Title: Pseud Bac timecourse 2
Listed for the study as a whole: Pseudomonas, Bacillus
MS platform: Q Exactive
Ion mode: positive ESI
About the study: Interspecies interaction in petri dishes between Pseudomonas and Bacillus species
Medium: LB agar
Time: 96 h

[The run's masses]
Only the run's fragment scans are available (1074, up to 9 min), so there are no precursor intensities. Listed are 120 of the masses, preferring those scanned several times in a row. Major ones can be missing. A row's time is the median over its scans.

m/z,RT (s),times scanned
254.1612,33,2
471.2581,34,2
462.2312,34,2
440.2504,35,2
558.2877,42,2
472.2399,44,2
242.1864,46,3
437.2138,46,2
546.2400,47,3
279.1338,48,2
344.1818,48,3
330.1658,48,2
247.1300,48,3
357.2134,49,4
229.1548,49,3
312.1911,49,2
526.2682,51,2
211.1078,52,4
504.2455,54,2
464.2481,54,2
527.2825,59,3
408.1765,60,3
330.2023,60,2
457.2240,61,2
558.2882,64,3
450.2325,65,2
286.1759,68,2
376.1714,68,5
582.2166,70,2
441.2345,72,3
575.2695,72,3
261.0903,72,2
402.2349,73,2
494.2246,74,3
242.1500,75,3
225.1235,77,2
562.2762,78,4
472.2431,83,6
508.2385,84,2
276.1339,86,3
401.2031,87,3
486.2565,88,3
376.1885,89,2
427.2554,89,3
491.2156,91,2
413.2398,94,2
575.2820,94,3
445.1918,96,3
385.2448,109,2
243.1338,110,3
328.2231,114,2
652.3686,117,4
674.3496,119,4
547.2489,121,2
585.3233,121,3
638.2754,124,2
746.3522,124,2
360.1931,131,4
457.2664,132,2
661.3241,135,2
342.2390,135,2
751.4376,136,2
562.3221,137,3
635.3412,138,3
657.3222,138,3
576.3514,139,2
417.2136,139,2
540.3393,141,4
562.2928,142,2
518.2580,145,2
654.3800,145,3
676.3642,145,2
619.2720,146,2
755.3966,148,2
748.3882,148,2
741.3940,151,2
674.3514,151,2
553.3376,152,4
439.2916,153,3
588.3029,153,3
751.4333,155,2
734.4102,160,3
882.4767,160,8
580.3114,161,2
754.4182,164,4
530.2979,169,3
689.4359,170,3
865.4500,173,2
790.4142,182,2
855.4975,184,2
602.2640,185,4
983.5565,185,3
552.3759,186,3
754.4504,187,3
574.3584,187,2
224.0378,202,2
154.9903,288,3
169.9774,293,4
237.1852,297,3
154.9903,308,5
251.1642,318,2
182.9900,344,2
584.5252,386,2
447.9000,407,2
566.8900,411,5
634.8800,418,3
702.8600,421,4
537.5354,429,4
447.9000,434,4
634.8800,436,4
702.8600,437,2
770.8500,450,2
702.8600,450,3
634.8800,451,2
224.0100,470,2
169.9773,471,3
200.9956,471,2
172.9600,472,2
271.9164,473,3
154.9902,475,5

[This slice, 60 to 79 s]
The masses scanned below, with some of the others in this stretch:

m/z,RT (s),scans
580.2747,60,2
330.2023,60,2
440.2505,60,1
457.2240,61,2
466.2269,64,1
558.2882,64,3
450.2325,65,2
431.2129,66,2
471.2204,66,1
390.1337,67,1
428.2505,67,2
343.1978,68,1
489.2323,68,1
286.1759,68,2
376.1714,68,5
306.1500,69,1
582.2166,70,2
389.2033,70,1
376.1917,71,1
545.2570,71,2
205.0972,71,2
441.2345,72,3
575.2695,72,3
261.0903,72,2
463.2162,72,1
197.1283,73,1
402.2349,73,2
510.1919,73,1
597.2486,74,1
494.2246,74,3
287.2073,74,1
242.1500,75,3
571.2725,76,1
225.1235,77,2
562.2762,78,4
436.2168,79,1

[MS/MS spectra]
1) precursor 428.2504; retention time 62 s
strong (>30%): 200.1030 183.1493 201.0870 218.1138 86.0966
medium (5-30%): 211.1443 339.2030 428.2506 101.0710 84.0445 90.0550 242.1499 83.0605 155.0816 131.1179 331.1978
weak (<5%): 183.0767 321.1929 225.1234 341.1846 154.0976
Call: Tentatively CC(C)CC(NC(=O)C1CCCN1)C(=O)NC(CCC(N)=O)C(=O)NC(C)C(=O)O or a related isomer (C19H33N5O6, [M+H]+). (p = 0.53). Likely class: Polypeptides.
Peak assignments:
  m/z 428.2506 C19H34N5O6+ precursor
  m/z 339.2030 C16H27N4O4+
  m/z 331.1978 C14H27N4O5+
  m/z 242.1499 C11H20N3O3+
  m/z 218.1138 C8H16N3O4+
  m/z 211.1443 C11H19N2O2+
  m/z 201.0870 C8H13N2O4+
  m/z 200.1030 C8H14N3O3+
  m/z 183.1493 C10H19N2O+
  m/z 155.0816 C7H11N2O2+
  m/z 131.1179 C6H15N2O+
  m/z 101.0710 C4H9N2O+
  m/z 90.0550 C3H8NO2+
  m/z 86.0966 C5H12N+
  m/z 84.0445 C4H6NO+
  m/z 83.0605 C4H7N2+
Possible structures for C19H33N5O6 [M+H]+ (probability):
  CC(C)CC(NC(=O)C1CCCN1)C(=O)NC(CCC(N)=O)C(=O)NC(C)C(=O)O (0.32)
  CCC(C)C(NC(=O)C1CCCN1)C(=O)NC(CCC(N)=O)C(=O)NC(C)C(=O)O (0.25)
  something else (0.43)

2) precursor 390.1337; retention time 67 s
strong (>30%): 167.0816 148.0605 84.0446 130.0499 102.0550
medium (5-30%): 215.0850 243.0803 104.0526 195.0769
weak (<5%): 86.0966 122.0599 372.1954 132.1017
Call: Composition C15H24N3O7S+; not identified further. (p = 0.99).
Peak assignments:
  m/z 243.0803 C10H15N2O3S+
  m/z 215.0850 C9H15N2O2S+
  m/z 195.0769 C9H11N2O3+
  m/z 167.0816 C8H11N2O2+
  m/z 148.0605 C5H10NO4+
  m/z 130.0499 C5H8NO3+
  m/z 104.0526 C4H10NS+
  m/z 102.0550 C4H8NO2+
  m/z 84.0446 C4H6NO+
Possible structures (probability):
  Glu-Met-Glu, CSCCC(NC(=O)C(N)CCC(=O)O)C(=O)NC(CCC(=O)O)C(=O)O as [M+H-H2O]+ (0.24)
  CSCCC(NC(=O)C1CCC(=O)N1)C(=O)NC(CCC(=O)O)C(=O)O as [M+H]+ (in silico) (0.13)
  something else (0.63)

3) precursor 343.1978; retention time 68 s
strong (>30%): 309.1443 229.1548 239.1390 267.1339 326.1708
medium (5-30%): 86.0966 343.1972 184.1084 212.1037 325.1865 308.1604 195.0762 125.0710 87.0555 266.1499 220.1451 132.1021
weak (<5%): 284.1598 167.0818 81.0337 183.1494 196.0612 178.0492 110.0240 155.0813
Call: Best ion formula, uncertain: C15H27N4O5+. (p = 0.77).
Peak assignments:
  m/z 343.1972 C15H27N4O5+ precursor
  m/z 326.1708 C15H24N3O5+
  m/z 325.1865 C15H25N4O4+
  m/z 308.1604 C15H22N3O4+
  m/z 284.1598 C13H22N3O4+
  m/z 267.1339 C13H19N2O4+
  m/z 266.1499 C13H20N3O3+
  m/z 239.1390 C12H19N2O3+
  m/z 229.1548 C11H21N2O3+
  m/z 220.1451 C12H18N3O+
  m/z 212.1037 C9H14N3O3+
  m/z 195.0762 C9H11N2O3+
  m/z 184.1084 C8H14N3O2+
  m/z 167.0818 C8H11N2O2+
  m/z 132.1021 C6H14NO2+
  m/z 125.0710 C6H9N2O+
  m/z 87.0555 C3H7N2O+
  m/z 86.0966 C5H12N+
  m/z 81.0337 C5H5O+

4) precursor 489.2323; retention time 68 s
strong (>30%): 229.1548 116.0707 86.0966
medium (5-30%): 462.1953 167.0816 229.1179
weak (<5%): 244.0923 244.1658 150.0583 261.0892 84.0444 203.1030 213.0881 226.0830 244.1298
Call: Best ion formula, uncertain: C19H33N6O9+. Another ion of the same compound would help confirm this. (p = 0.57).
Peak assignments:
  m/z 261.0892 C14H9N6+
  m/z 244.1658 C11H22N3O3+
  m/z 244.0923 C9H14N3O5+
  m/z 229.1548 C11H21N2O3+
  m/z 229.1179 C10H17N2O4+
  m/z 167.0816 C8H11N2O2+
  m/z 116.0707 C5H10NO2+
  m/z 86.0966 C5H12N+
  m/z 84.0444 C4H6NO+

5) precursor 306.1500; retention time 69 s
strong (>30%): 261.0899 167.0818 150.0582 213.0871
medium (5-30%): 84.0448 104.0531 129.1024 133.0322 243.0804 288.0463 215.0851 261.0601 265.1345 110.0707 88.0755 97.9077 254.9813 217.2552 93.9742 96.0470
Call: By mass alone: 129.1024 C6H13N2O+, 88.0755 C4H10NO+, 84.0448 C4H6NO+. Commonly read as 84.0448 (glutamate or glutamine fragment), though other structures fit. No confident formula. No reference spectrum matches.

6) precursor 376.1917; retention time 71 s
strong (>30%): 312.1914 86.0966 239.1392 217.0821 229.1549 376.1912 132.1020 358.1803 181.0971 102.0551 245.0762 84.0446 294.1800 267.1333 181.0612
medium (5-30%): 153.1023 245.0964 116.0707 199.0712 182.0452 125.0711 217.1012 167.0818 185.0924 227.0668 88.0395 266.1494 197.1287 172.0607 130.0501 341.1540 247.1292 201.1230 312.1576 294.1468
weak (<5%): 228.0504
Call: Best ion formula, uncertain: C16H30N3O5S+. (p = 0.76).
Peak assignments:
  m/z 376.1912 C16H30N3O5S+ precursor
  m/z 358.1803 C16H28N3O4S+
  m/z 341.1540 C16H25N2O4S+
  m/z 312.1914 C15H26N3O4+
  m/z 312.1576 C11H26N3O5S+
  m/z 294.1800 C15H24N3O3+
  m/z 267.1333 C13H19N2O4+
  m/z 266.1494 C13H20N3O3+
  m/z 247.1292 C10H19N2O5+
  m/z 245.0964 C10H17N2O3S+
  m/z 239.1392 C12H19N2O3+
  m/z 229.1549 C11H21N2O3+
  m/z 227.0668 C9H11N2O5+
  m/z 217.1012 C9H17N2O2S+
  m/z 217.0821 C8H13N2O5+
  m/z 201.1230 C9H17N2O3+
  m/z 199.0712 C8H11N2O4+
  m/z 197.1287 C10H17N2O2+
  m/z 185.0924 C8H13N2O3+
  m/z 182.0452 C8H8NO4+
  m/z 181.0971 C9H13N2O2+
  m/z 181.0612 C8H9N2O3+
  m/z 172.0607 C7H10NO4+
  m/z 167.0818 C8H11N2O2+
  m/z 153.1023 C8H13N2O+
  m/z 132.1020 C6H14NO2+
  m/z 130.0501 C5H8NO3+
  m/z 125.0711 C6H9N2O+
  m/z 116.0707 C5H10NO2+
  m/z 102.0551 C4H8NO2+
  m/z 88.0395 C3H6NO2+
  m/z 86.0966 C5H12N+
  m/z 84.0446 C4H6NO+

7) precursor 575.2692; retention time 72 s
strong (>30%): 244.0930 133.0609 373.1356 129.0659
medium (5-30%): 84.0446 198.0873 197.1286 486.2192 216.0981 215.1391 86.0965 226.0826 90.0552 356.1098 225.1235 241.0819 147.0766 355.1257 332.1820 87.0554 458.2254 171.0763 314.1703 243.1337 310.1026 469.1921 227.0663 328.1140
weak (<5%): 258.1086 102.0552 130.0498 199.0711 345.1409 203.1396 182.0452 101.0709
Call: Likely formula C23H38N6O11 ([M+H]+, ion C23H39N6O11+). (p = 0.98).
Peak assignments:
  m/z 486.2192 C20H32N5O9+
  m/z 469.1921 C20H29N4O9+
  m/z 458.2254 C19H32N5O8+
  m/z 373.1356 C14H21N4O8+
  m/z 356.1098 C14H18N3O8+
  m/z 355.1257 C14H19N4O7+
  m/z 332.1820 C14H26N3O6+
  m/z 328.1140 C13H18N3O7+
  m/z 314.1703 C14H24N3O5+
  m/z 310.1026 C13H16N3O6+
  m/z 258.1086 C10H16N3O5+
  m/z 244.0930 C9H14N3O5+
  m/z 243.1337 C11H19N2O4+
  m/z 241.0819 C10H13N2O5+
  m/z 227.0663 C9H11N2O5+
  m/z 226.0826 C9H12N3O4+
  m/z 225.1235 C11H17N2O3+
  m/z 216.0981 C8H14N3O4+
  m/z 215.1391 C10H19N2O3+
  m/z 203.1396 C9H19N2O3+
  m/z 199.0711 C8H11N2O4+
  m/z 198.0873 C8H12N3O3+
  m/z 197.1286 C10H17N2O2+
  m/z 171.0763 C7H11N2O3+
  m/z 147.0766 C5H11N2O3+
  m/z 133.0609 C4H9N2O3+
  m/z 130.0498 C5H8NO3+
  m/z 129.0659 C5H9N2O2+
  m/z 102.0552 C4H8NO2+
  m/z 101.0709 C4H9N2O+
  m/z 90.0552 C3H8NO2+
  m/z 87.0554 C3H7N2O+
  m/z 86.0965 C5H12N+
  m/z 84.0446 C4H6NO+

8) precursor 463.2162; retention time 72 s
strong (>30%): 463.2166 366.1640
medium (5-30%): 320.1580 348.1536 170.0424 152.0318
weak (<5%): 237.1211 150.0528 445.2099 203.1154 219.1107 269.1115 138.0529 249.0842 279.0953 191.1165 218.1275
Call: Likely formula C20H32N4O7 ([M+Na]+, ion C20H32N4NaO7+). (p = 0.95).
Peak assignments:
  m/z 463.2166 C20H32N4NaO7+ precursor
  m/z 366.1640 C15H25N3NaO6+
  m/z 348.1536 C15H23N3NaO5+
  m/z 320.1580 C14H23N3NaO4+
  m/z 269.1115 C10H18N2NaO5+
  m/z 237.1211 C10H18N2NaO3+
  m/z 219.1107 C10H16N2NaO2+
  m/z 203.1154 C10H16N2NaO+
  m/z 170.0424 C5H9NNaO4+
  m/z 152.0318 C5H7NNaO3+
  m/z 150.0528 C6H9NNaO2+
Possible structures for C20H32N4O7 [M+Na]+ (probability):
  CC(C)C(NC(=O)C1CCCN1)C(=O)NC(CCC(=O)O)C(=O)N1CCCC1C(=O)O (in silico) (0.16)
  something else (0.84)

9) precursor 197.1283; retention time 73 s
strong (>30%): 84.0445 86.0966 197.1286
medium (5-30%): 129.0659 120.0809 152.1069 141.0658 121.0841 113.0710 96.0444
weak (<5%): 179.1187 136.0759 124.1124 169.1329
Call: Composition C10H17N2O2+; not identified further. (p = 0.93). Likely class: Carboxylic acids and derivatives.
Peak assignments:
  m/z 197.1286 C10H17N2O2+ precursor
  m/z 152.1069 C9H14NO+
  m/z 141.0658 C6H9N2O2+
  m/z 129.0659 C5H9N2O2+
  m/z 120.0809 C8H10N+
  m/z 113.0710 C5H9N2O+
  m/z 96.0444 C5H6NO+
  m/z 86.0966 C5H12N+
  m/z 84.0445 C4H6NO+

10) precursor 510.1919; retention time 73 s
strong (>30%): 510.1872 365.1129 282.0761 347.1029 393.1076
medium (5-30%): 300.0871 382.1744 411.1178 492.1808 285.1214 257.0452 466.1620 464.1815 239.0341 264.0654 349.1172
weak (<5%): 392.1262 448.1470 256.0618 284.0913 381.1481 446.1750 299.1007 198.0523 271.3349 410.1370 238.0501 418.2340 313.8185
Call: Level 4: C24H24FN7O5 | [M+H]+.
Peak assignments:
  m/z 510.1872 C24H25FN7O5+ precursor
  m/z 492.1808 C24H23FN7O4+
  m/z 466.1620 C22H21FN7O4+
  m/z 464.1815 C23H24N6O5+•
  m/z 446.1750 C23H21FN7O2+
  m/z 381.1481 C19H18FN6O2+
  m/z 285.1214 C14H15N5O2+•

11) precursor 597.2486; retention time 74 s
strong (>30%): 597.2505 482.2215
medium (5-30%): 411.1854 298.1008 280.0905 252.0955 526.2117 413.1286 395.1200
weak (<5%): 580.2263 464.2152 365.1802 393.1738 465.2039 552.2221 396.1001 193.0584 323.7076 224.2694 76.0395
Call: Likely formula C23H38N6O11 ([M+Na]+, ion C23H38N6NaO11+). Another ion of the same compound would help confirm this. (p = 0.92).
Peak assignments:
  m/z 597.2505 C23H38N6NaO11+ precursor
  m/z 526.2117 C20H33N5NaO10+
  m/z 482.2215 C19H33N5NaO8+
  m/z 464.2152 C21H30N5O7+
  m/z 395.1200 C16H19N4O8+
  m/z 280.0905 C10H15N3NaO5+
  m/z 252.0955 C9H15N3NaO4+
  m/z 193.0584 C7H10N2NaO3+

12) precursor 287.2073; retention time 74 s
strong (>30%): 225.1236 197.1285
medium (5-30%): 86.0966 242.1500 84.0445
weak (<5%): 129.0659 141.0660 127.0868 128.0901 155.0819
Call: Losses from the precursor: C2H7N to 242.1500. By mass alone: 86.0966 C5H12N+, 84.0445 C4H6NO+. Commonly read as 86.0966 (leucine or isoleucine immonium), though other structures fit. Formula candidates: C13H27N4O3+ 0.15. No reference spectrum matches.

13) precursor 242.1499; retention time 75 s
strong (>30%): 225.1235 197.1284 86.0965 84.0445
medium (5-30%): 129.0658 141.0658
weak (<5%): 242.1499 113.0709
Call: Composition C11H20N3O3+; not identified further. (p = 1.00).
Peak assignments:
  m/z 242.1499 C11H20N3O3+ precursor
  m/z 225.1235 C11H17N2O3+
  m/z 197.1284 C10H17N2O2+
  m/z 141.0658 C6H9N2O2+
  m/z 129.0658 C5H9N2O2+
  m/z 86.0965 C5H12N+
  m/z 84.0445 C4H6NO+

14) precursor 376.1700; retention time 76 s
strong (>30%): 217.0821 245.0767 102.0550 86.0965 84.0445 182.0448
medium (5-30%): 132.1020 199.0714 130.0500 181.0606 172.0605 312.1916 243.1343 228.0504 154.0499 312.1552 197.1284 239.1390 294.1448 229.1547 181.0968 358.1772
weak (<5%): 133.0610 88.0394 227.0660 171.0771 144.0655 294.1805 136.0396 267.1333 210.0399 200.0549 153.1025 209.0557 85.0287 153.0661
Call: Likely formula C15H25N3O8 ([M+H]+, ion C15H26N3O8+). (p = 0.97).
Peak assignments:
  m/z 312.1552 C14H22N3O5+
  m/z 294.1448 C14H20N3O4+
  m/z 245.0767 C9H13N2O6+
  m/z 243.1343 C11H19N2O4+
  m/z 239.1390 C12H19N2O3+
  m/z 229.1547 C11H21N2O3+
  m/z 228.0504 C9H10NO6+
  m/z 227.0660 C9H11N2O5+
  m/z 217.0821 C8H13N2O5+
  m/z 199.0714 C8H11N2O4+
  m/z 197.1284 C10H17N2O2+
  m/z 182.0448 C8H8NO4+
  m/z 181.0968 C9H13N2O2+
  m/z 181.0606 C8H9N2O3+
  m/z 172.0605 C7H10NO4+
  m/z 171.0771 C7H11N2O3+
  m/z 154.0499 C7H8NO3+
  m/z 144.0655 C6H10NO3+
  m/z 133.0610 C4H9N2O3+
  m/z 132.1020 C6H14NO2+
  m/z 130.0500 C5H8NO3+
  m/z 102.0550 C4H8NO2+
  m/z 88.0394 C3H6NO2+
  m/z 86.0965 C5H12N+
  m/z 84.0445 C4H6NO+

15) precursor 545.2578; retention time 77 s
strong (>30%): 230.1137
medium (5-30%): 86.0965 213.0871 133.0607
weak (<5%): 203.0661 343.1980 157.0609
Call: Composition C22H37N6O10+; not identified further. (p = 0.90).
Peak assignments:
  m/z 230.1137 C9H16N3O4+
  m/z 213.0871 C9H13N2O4+
  m/z 133.0607 C4H9N2O3+
  m/z 86.0965 C5H12N+

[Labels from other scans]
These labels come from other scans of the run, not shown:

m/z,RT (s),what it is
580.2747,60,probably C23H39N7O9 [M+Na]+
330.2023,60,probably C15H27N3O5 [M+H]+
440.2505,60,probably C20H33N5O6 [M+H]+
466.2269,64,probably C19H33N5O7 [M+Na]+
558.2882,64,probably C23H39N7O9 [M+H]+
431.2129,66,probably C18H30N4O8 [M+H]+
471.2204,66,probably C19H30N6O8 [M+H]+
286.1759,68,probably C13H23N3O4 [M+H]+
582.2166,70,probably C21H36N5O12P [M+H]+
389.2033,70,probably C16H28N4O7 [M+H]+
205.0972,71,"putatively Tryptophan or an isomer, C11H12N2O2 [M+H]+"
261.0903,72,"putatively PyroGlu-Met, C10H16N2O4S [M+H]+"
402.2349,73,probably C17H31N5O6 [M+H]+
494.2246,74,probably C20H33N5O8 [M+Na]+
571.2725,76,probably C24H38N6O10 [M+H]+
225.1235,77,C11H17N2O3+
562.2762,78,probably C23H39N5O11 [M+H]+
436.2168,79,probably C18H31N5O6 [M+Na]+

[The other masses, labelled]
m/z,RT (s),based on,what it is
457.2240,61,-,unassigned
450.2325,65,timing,probably [M+Na]+ of the molecule that gives 428.2505 (C19H33N5O6)
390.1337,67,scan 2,C15H24N3O7S+
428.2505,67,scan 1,"tentatively CC(C)CC(NC(=O)C1CCCN1)C(=O)NC(CCC(N)=O)C(=O)NC(C)C(=O)O or an isomer, C19H33N5O6 [M+H]+"
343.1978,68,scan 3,tentatively C15H27N4O5+
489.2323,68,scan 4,tentatively C19H33N6O9+
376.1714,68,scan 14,probably C15H25N3O8 [M+H]+
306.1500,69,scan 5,unassigned
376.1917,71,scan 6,tentatively C16H30N3O5S+
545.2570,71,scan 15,C22H37N6O10+
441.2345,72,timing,probably [M+H]+ of the molecule that gives 463.2162 (C20H32N4O7)
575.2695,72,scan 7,probably C23H38N6O11 [M+H]+
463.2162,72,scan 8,probably C20H32N4O7 [M+Na]+
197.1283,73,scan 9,C10H17N2O2+
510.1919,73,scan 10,probably C24H24FN7O5 [M+H]+
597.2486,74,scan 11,probably C23H38N6O11 [M+Na]+
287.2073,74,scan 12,unassigned
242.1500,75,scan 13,C11H20N3O3+

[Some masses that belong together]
- At 67 s, 2 masses probably come from one molecule, tentatively CC(C)CC(NC(=O)C1CCCN1)C(=O)NC(CCC(N)=O)C(=O)NC(C)C(=O)O or an isomer (C19H33N5O6): 428.2505 [M+H]+ and 450.2325 [M+Na]+.
- At 72 s, 2 masses probably come from one molecule, C20H32N4O7: 463.2162 [M+Na]+ and 441.2345 [M+H]+.